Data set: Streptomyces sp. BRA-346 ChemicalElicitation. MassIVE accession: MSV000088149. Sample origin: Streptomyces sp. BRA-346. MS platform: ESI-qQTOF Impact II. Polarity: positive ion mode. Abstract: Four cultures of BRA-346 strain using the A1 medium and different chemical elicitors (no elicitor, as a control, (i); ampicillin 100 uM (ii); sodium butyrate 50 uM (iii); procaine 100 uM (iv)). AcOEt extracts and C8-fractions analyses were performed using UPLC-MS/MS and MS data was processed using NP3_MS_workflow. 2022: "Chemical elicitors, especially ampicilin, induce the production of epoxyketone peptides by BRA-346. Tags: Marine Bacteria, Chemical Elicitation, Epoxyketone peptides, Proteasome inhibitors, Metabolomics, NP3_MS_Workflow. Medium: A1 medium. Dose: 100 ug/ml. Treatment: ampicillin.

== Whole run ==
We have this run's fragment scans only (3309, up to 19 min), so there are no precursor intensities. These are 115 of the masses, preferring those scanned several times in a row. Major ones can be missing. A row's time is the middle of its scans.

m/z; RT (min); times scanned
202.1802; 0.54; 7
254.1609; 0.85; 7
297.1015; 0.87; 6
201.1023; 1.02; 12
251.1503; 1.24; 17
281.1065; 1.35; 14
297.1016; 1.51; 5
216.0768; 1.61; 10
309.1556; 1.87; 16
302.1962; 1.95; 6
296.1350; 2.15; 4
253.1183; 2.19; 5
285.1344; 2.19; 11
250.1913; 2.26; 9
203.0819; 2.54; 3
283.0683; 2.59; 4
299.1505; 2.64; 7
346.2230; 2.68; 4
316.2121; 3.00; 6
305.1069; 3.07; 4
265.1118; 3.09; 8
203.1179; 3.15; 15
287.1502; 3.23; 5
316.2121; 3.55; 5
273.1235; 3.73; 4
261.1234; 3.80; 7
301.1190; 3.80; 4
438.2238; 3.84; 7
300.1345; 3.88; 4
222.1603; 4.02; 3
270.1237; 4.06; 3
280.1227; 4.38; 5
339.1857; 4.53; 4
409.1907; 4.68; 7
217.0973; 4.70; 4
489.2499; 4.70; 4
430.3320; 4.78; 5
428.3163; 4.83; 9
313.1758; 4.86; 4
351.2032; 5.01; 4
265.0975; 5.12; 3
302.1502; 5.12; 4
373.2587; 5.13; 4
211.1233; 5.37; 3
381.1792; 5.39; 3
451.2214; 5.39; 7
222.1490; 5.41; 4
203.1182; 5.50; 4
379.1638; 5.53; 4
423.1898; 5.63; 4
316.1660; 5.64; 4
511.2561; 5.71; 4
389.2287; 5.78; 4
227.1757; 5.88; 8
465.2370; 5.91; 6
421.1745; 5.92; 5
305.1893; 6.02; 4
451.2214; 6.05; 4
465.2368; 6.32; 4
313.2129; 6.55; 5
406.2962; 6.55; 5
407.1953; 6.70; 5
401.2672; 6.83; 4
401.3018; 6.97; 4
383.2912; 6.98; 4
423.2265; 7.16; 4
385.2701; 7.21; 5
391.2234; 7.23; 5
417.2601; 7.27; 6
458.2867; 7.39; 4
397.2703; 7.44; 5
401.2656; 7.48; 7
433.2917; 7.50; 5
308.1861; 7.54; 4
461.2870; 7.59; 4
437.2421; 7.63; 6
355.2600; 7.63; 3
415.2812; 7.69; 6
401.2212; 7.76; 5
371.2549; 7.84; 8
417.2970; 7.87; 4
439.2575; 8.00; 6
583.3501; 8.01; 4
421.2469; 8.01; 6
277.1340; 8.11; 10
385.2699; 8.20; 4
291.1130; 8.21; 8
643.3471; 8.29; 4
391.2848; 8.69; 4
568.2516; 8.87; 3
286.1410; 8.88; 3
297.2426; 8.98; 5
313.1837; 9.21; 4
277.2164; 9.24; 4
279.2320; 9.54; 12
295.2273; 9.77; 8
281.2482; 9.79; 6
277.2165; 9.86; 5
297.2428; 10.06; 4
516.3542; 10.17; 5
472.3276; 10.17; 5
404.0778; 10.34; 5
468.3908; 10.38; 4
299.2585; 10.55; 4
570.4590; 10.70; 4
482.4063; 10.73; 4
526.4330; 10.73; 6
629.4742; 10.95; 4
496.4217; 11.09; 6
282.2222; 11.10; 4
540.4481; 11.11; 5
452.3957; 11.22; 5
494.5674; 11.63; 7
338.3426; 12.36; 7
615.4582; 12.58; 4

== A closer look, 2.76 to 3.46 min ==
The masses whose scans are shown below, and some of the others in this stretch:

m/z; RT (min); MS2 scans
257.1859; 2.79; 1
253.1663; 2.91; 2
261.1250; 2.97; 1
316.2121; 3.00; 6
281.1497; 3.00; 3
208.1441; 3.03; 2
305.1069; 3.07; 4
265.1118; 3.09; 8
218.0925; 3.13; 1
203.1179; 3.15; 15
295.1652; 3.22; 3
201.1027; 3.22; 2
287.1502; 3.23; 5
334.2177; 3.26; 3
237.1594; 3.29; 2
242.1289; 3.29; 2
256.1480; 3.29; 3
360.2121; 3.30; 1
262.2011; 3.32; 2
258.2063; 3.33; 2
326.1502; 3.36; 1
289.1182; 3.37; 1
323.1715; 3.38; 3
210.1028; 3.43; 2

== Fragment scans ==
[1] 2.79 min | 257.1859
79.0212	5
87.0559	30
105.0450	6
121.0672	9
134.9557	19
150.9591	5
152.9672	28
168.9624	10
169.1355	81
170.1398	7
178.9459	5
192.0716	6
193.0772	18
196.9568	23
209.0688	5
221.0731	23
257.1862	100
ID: Fragments with one fitting formula: 87.0559 C3H7N2O+.

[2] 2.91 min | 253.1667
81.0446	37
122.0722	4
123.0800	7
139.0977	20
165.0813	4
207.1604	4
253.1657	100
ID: Best ion formula, uncertain: C12H21N4O2+. (p = 0.51).
Peak formulas, by exact mass: m/z 81.0446 C4H5N2+ | m/z 122.0722 C6H8N3+ | m/z 123.0800 C6H9N3+• | m/z 139.0977 C6H11N4+ | m/z 207.1604 C11H19N4+ (CH2O2 lost) | m/z 253.1657 C12H21N4O2+ precursor

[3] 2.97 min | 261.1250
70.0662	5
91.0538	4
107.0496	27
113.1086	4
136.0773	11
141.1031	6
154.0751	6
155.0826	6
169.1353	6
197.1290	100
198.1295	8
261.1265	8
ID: [M+H]+ of C14H16N2O3. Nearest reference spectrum cyclo(tyrosyl-prolyl), O=C1C(Cc2ccc(O)cc2)N=C(O)C2CCCN12; the fit is partial, so an isomer is as likely. Compound class: Organic acids and derivatives / Carboxylic acids and derivatives.
Peak formulas, by exact mass: m/z 70.0662 C4H8N+ | m/z 107.0496 C7H7O+ | m/z 136.0773 C8H10NO+ | m/z 141.1031 C7H13N2O+ | m/z 155.0826 C7H11N2O2+ | m/z 261.1265 C14H17N2O3+ precursor

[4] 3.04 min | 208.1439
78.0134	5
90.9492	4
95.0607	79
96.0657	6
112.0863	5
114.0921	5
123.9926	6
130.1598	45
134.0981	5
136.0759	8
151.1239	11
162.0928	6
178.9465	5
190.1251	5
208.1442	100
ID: Best ion formula, uncertain: C11H18N3O+. (p = 0.81).
Peak formulas, by exact mass: m/z 95.0607 C5H7N2+ | m/z 114.0921 C6H12NO+ (C5H6N2 lost) | m/z 136.0759 C8H10NO+ (C3H8N2 lost) | m/z 151.1239 C9H15N2+ (C2H3NO lost) | m/z 162.0928 C10H12NO+ (CH6N2 lost) | m/z 208.1442 C11H18N3O+ precursor

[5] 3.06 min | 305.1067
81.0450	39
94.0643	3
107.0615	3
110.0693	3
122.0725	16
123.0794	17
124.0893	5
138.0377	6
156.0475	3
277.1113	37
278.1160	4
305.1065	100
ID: Best ion formula, uncertain: C14H17N4O2S+. (p = 0.77).
Peak formulas, by exact mass: m/z 81.0450 C4H5N2+ | m/z 107.0615 C6H7N2+ | m/z 122.0725 C6H8N3+ | m/z 123.0794 C6H9N3+• | m/z 138.0377 C7H8NS+ | m/z 305.1065 C14H17N4O2S+ precursor

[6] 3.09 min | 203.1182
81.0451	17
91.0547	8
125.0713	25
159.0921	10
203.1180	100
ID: Likely formula C12H14N2O ([M+H]+, ion C12H15N2O+). (p = 0.98).
Peak formulas, by exact mass: m/z 81.0451 C4H5N2+ | m/z 91.0547 C7H7+ | m/z 125.0713 C6H9N2O+ (C6H6 lost) | m/z 159.0921 C10H11N2+ (C2H4O lost) | m/z 203.1180 C12H15N2O+ precursor

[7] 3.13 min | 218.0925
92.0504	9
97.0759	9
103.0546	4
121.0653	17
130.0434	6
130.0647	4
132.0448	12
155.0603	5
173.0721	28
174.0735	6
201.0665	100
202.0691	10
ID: Likely formula C11H11N3O2 ([M+H]+, ion C11H12N3O2+). (p = 0.86).
Structure candidates for C11H11N3O2 [M+H]+, most likely first: 0.19 3-(4-oxo-3H-quinazolin-2-yl)propanamide, NC(=O)CCc1nc2ccccc2c(=O)[nH]1 | 0.81 other
Peak formulas, by exact mass: m/z 92.0504 C6H6N+ | m/z 97.0759 C5H9N2+ | m/z 103.0546 C8H7+ | m/z 121.0653 C8H9O+ (C3H3N3O lost) | m/z 132.0448 C8H6NO+ (C3H6N2O lost) | m/z 155.0603 C10H7N2+ (CH5NO2 lost) | m/z 173.0721 C10H9N2O+ (CH3NO lost) | m/z 201.0665 C11H9N2O2+ (NH3 lost)

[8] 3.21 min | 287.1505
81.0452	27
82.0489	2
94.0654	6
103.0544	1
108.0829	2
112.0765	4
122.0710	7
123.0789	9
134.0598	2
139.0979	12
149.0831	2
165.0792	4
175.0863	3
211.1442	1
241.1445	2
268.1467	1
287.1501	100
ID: Best ion formula, uncertain: C15H19N4O2+. (p = 0.63).
Structure candidates for C15H18N4O2 [M+H]+, most likely first: 0.18 Cc1ncc(CNC(=O)C(O)Cc2ccccc2)c(N)n1 (in silico) | 0.82 other
Peak formulas, by exact mass: m/z 81.0452 C4H5N2+ | m/z 94.0654 C6H8N+ | m/z 103.0544 C8H7+ | m/z 112.0765 C6H10NO+ | m/z 122.0710 C6H8N3+ | m/z 123.0789 C6H9N3+• | m/z 134.0598 C8H8NO+ | m/z 139.0979 C6H11N4+ | m/z 149.0831 C7H9N4+ | m/z 165.0792 C9H11NO2+• | m/z 241.1445 C14H17N4+ (CH2O2 lost) | m/z 287.1501 C15H19N4O2+ precursor

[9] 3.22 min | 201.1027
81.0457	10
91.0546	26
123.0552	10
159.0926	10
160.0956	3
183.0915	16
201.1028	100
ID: Likely formula C12H12N2O ([M+H]+, ion C12H13N2O+). (p = 1.00). Class: Organooxygen compounds.
Structure candidates for C12H12N2O [M+H]+, most likely first: 0.13 1-(2-benzyl-1H-imidazol-5-yl)ethanone, CC(=O)c1cnc(Cc2ccccc2)[nH]1 | 0.05 1-(5-benzyl-1H-pyrazol-3-yl)ethanone, CC(=O)c1cc(Cc2ccccc2)[nH]n1 | 0.82 other
Peak formulas, by exact mass: m/z 81.0457 C4H5N2+ | m/z 91.0546 C7H7+ | m/z 123.0552 C6H7N2O+ (C6H6 lost) | m/z 159.0926 C10H11N2+ (C2H2O lost) | m/z 183.0915 C12H11N2+ (H2O lost) | m/z 201.1028 C12H13N2O+ precursor

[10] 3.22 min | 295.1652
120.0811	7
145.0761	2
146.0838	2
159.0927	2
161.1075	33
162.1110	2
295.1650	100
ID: Best ion formula, uncertain: C15H23N2O4+. (p = 0.57).
Peak formulas, by exact mass: m/z 120.0811 C8H10N+ | m/z 145.0761 C9H9N2+ | m/z 159.0927 C10H11N2+ | m/z 161.1075 C10H13N2+ | m/z 295.1650 C15H23N2O4+ precursor

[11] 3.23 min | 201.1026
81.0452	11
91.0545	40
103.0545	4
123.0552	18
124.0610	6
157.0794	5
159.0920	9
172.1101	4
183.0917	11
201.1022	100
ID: Likely formula C12H12N2O ([M+H]+, ion C12H13N2O+). (p = 0.98). Class: Organooxygen compounds.
Structure candidates for C12H12N2O [M+H]+, most likely first: 0.13 1-(2-benzyl-1H-imidazol-5-yl)ethanone, CC(=O)c1cnc(Cc2ccccc2)[nH]1 | 0.05 1-(5-benzyl-1H-pyrazol-3-yl)ethanone, CC(=O)c1cc(Cc2ccccc2)[nH]n1 | 0.82 other
Peak formulas, by exact mass: m/z 81.0452 C4H5N2+ | m/z 91.0545 C7H7+ | m/z 103.0545 C8H7+ (C4H6N2O lost) | m/z 123.0552 C6H7N2O+ (C6H6 lost) | m/z 159.0920 C10H11N2+ (C2H2O lost) | m/z 183.0917 C12H11N2+ (H2O lost) | m/z 201.1022 C12H13N2O+ precursor

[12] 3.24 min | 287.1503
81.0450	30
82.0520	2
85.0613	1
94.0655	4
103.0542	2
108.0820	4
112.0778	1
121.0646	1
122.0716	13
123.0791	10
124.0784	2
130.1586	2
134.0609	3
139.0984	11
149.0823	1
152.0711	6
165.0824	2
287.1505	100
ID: Best ion formula, uncertain: C15H19N4O2+. (p = 0.63).
Structure candidates for C15H18N4O2 [M+H]+, most likely first: 0.18 Cc1ncc(CNC(=O)C(O)Cc2ccccc2)c(N)n1 (in silico) | 0.82 other
Peak formulas, by exact mass: m/z 81.0450 C4H5N2+ | m/z 94.0655 C6H8N+ | m/z 103.0542 C8H7+ | m/z 108.0820 C7H10N+ | m/z 121.0646 C8H9O+ | m/z 122.0716 C6H8N3+ | m/z 123.0791 C6H9N3+• | m/z 134.0609 C8H8NO+ | m/z 139.0984 C6H11N4+ | m/z 149.0823 C7H9N4+ | m/z 152.0711 C8H10NO2+ | m/z 287.1505 C15H19N4O2+ precursor

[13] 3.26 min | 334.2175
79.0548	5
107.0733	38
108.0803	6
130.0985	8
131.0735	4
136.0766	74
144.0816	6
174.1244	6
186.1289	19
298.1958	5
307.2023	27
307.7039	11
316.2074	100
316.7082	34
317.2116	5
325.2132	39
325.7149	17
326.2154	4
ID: Precursor loses H2O to 316.2074. Fragments with one fitting formula: 174.1244 C7H16N3O2+, 144.0816 C10H10N+, 136.0766 C8H10NO+, 79.0548 C6H7+. Commonly read as 136.0766 (tyrosine immonium), though other structures fit.

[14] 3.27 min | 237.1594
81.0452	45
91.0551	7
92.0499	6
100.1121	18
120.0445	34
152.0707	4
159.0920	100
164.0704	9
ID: [M+H]+ of C13H20N2O2; best candidate, uncertain: Procaine, CCN(CC)CCOC(=O)c1ccc(N)cc1. (p = 0.67). Class: Benzene and substituted derivatives.
Structure candidates for C13H20N2O2 [M+H]+, most likely first: 0.67 Procaine, CCN(CC)CCOC(=O)c1ccc(N)cc1 | 0.13 Metabutethamine, CC(C)CNCCOC(=O)c1cccc(N)c1 | 0.09 2-(diethylamino)ethyl 1H-azepine-4-carboxylate, CCN(CC)CCOC(=O)C1=CC=CNC=C1 | 0.05 butethamine, CC(C)CNCCOC(=O)c1ccc(N)cc1 | 0.06 other
Peak formulas, by exact mass: m/z 81.0452 C4H5N2+ | m/z 91.0551 C7H7+ | m/z 92.0499 C6H6N+ | m/z 100.1121 C6H14N+ | m/z 120.0445 C7H6NO+ | m/z 152.0707 C8H10NO2+ (C5H11N lost) | m/z 159.0920 C10H11N2+ | m/z 164.0704 C9H10NO2+ (C4H11N lost)

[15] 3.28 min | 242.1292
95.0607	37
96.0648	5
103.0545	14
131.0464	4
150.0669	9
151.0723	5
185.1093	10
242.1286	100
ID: Likely formula C14H15N3O ([M+H]+, ion C14H16N3O+). (p = 0.97).
Structure candidates for C14H15N3O [M+H]+, most likely first: 0.11 N-[2-(1H-imidazol-5-yl)ethyl]-3-phenylprop-2-enamide, O=C(C=Cc1ccccc1)NCCc1cnc[nH]1 | 0.89 other
Peak formulas, by exact mass: m/z 95.0607 C5H7N2+ | m/z 103.0545 C8H7+ | m/z 150.0669 C7H8N3O+ (C7H8 lost) | m/z 242.1286 C14H16N3O+ precursor

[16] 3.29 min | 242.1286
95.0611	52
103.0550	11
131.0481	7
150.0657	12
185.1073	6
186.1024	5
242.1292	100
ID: Likely formula C14H15N3O ([M+H]+, ion C14H16N3O+). (p = 0.98).
Structure candidates for C14H15N3O [M+H]+, most likely first: 0.12 N-[2-(1H-imidazol-5-yl)ethyl]-3-phenylprop-2-enamide, O=C(C=Cc1ccccc1)NCCc1cnc[nH]1 | 0.88 other
Peak formulas, by exact mass: m/z 95.0611 C5H7N2+ | m/z 103.0550 C8H7+ | m/z 131.0481 C7H5N3+• | m/z 185.1073 C12H13N2+ (C2H3NO lost) | m/z 242.1292 C14H16N3O+ precursor

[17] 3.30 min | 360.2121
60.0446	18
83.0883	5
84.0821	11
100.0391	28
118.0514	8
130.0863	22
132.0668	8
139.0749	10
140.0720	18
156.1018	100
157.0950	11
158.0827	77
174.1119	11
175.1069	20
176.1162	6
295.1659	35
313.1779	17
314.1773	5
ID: Fragments with one fitting formula: 158.0827 C7H12NO3+, 140.0720 C7H10NO2+, 132.0668 C5H10NO3+, 100.0391 C4H6NO2+, 60.0446 C2H6NO+.

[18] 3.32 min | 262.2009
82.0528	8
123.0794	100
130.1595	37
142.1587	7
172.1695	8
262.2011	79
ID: Precursor loses C5H8O4 to 130.1595. Fragments with one fitting formula: 130.1595 C8H20N+.

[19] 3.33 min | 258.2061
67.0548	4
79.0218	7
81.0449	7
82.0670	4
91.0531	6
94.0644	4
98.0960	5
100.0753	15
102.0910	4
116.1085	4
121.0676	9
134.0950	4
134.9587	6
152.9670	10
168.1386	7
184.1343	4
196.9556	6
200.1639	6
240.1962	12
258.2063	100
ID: Precursor loses H2O to 240.1962. Fragments with one fitting formula: 98.0960 C6H12N+, 67.0548 C5H7+.

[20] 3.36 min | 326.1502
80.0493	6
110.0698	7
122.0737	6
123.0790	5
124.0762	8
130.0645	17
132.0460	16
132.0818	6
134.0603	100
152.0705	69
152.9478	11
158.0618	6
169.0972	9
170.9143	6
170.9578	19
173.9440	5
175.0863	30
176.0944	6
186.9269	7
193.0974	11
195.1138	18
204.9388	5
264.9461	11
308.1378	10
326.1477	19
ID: Best ion formula, uncertain: C18H20N3O3+. (p = 0.73).
Peak formulas, by exact mass: m/z 80.0493 C5H6N+ | m/z 124.0762 C7H10NO+ | m/z 132.0818 C9H10N+ | m/z 134.0603 C8H8NO+ | m/z 152.0705 C8H10NO2+ | m/z 169.0972 C8H13N2O2+ | m/z 193.0974 C10H13N2O2+ | m/z 195.1138 C10H15N2O2+ | m/z 326.1477 C18H20N3O3+ precursor

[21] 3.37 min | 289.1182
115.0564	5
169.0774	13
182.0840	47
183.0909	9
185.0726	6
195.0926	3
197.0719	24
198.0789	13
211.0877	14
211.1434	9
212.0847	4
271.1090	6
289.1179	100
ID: Likely formula C15H16N2O4 ([M+H]+, ion C15H17N2O4+). (p = 0.94).
Structure candidates for C15H16N2O4 [M+H]+, most likely first: 0.15 OCC(O)C(O)C(O)c1nccc2c1[nH]c1ccccc12 (in silico) | 0.85 other
Peak formulas, by exact mass: m/z 169.0774 C11H9N2+ | m/z 182.0840 C12H10N2+• | m/z 185.0726 C11H9N2O+ | m/z 195.0926 C13H11N2+ (C2H6O4 lost) | m/z 197.0719 C12H9N2O+ (C3H8O3 lost) | m/z 198.0789 C12H10N2O+• | m/z 211.0877 C13H11N2O+ (C2H6O3 lost) | m/z 271.1090 C15H15N2O3+ (H2O lost) | m/z 289.1179 C15H17N2O4+ precursor

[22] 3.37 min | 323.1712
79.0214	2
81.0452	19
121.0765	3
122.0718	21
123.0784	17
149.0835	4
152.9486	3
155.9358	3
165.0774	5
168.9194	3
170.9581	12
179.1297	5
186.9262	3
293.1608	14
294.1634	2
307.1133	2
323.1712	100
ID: Precursor loses CH2O to 293.1608. Fragments with one fitting formula: 121.0765 C7H9N2+, 81.0452 C4H5N2+.

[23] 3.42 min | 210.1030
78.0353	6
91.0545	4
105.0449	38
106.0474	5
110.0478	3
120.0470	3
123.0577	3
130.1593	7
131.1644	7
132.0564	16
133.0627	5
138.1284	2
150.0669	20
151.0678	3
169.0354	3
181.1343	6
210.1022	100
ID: Likely formula C13H11N3 ([M+H]+, ion C13H12N3+). (p = 0.92).
Peak formulas, by exact mass: m/z 91.0545 C7H7+ | m/z 105.0449 C6H5N2+ | m/z 132.0564 C7H6N3+ (C6H6 lost) | m/z 210.1022 C13H12N3+ precursor

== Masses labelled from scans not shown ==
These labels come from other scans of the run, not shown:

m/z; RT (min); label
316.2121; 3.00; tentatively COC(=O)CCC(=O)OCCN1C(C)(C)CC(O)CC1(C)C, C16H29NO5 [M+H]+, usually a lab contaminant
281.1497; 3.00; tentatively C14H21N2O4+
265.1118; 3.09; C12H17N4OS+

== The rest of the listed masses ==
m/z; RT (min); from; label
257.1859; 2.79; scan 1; unknown
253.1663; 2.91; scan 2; tentatively C12H21N4O2+
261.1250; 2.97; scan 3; tentatively cyclo(tyrosyl-prolyl) or an isomer, C14H16N2O3 [M+H]+
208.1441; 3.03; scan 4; tentatively C11H18N3O+
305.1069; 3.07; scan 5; tentatively C14H17N4O2S+
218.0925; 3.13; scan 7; probably C11H11N3O2 [M+H]+
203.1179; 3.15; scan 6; probably C12H14N2O [M+H]+
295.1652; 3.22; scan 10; tentatively C15H23N2O4+
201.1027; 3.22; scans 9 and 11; probably C12H12N2O [M+H]+
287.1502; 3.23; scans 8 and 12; tentatively C15H19N4O2+
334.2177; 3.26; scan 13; unknown
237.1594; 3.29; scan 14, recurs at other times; tentatively Procaine, C13H20N2O2 [M+H]+ (perhaps background, or a peak's tail)
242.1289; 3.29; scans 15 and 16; probably C14H15N3O [M+H]+
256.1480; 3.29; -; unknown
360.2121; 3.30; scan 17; unknown
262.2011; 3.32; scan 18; unknown
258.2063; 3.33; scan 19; unknown
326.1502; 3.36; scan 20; tentatively C18H20N3O3+
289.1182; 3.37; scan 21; probably C15H16N2O4 [M+H]+
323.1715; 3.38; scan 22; unknown
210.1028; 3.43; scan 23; probably C13H11N3 [M+H]+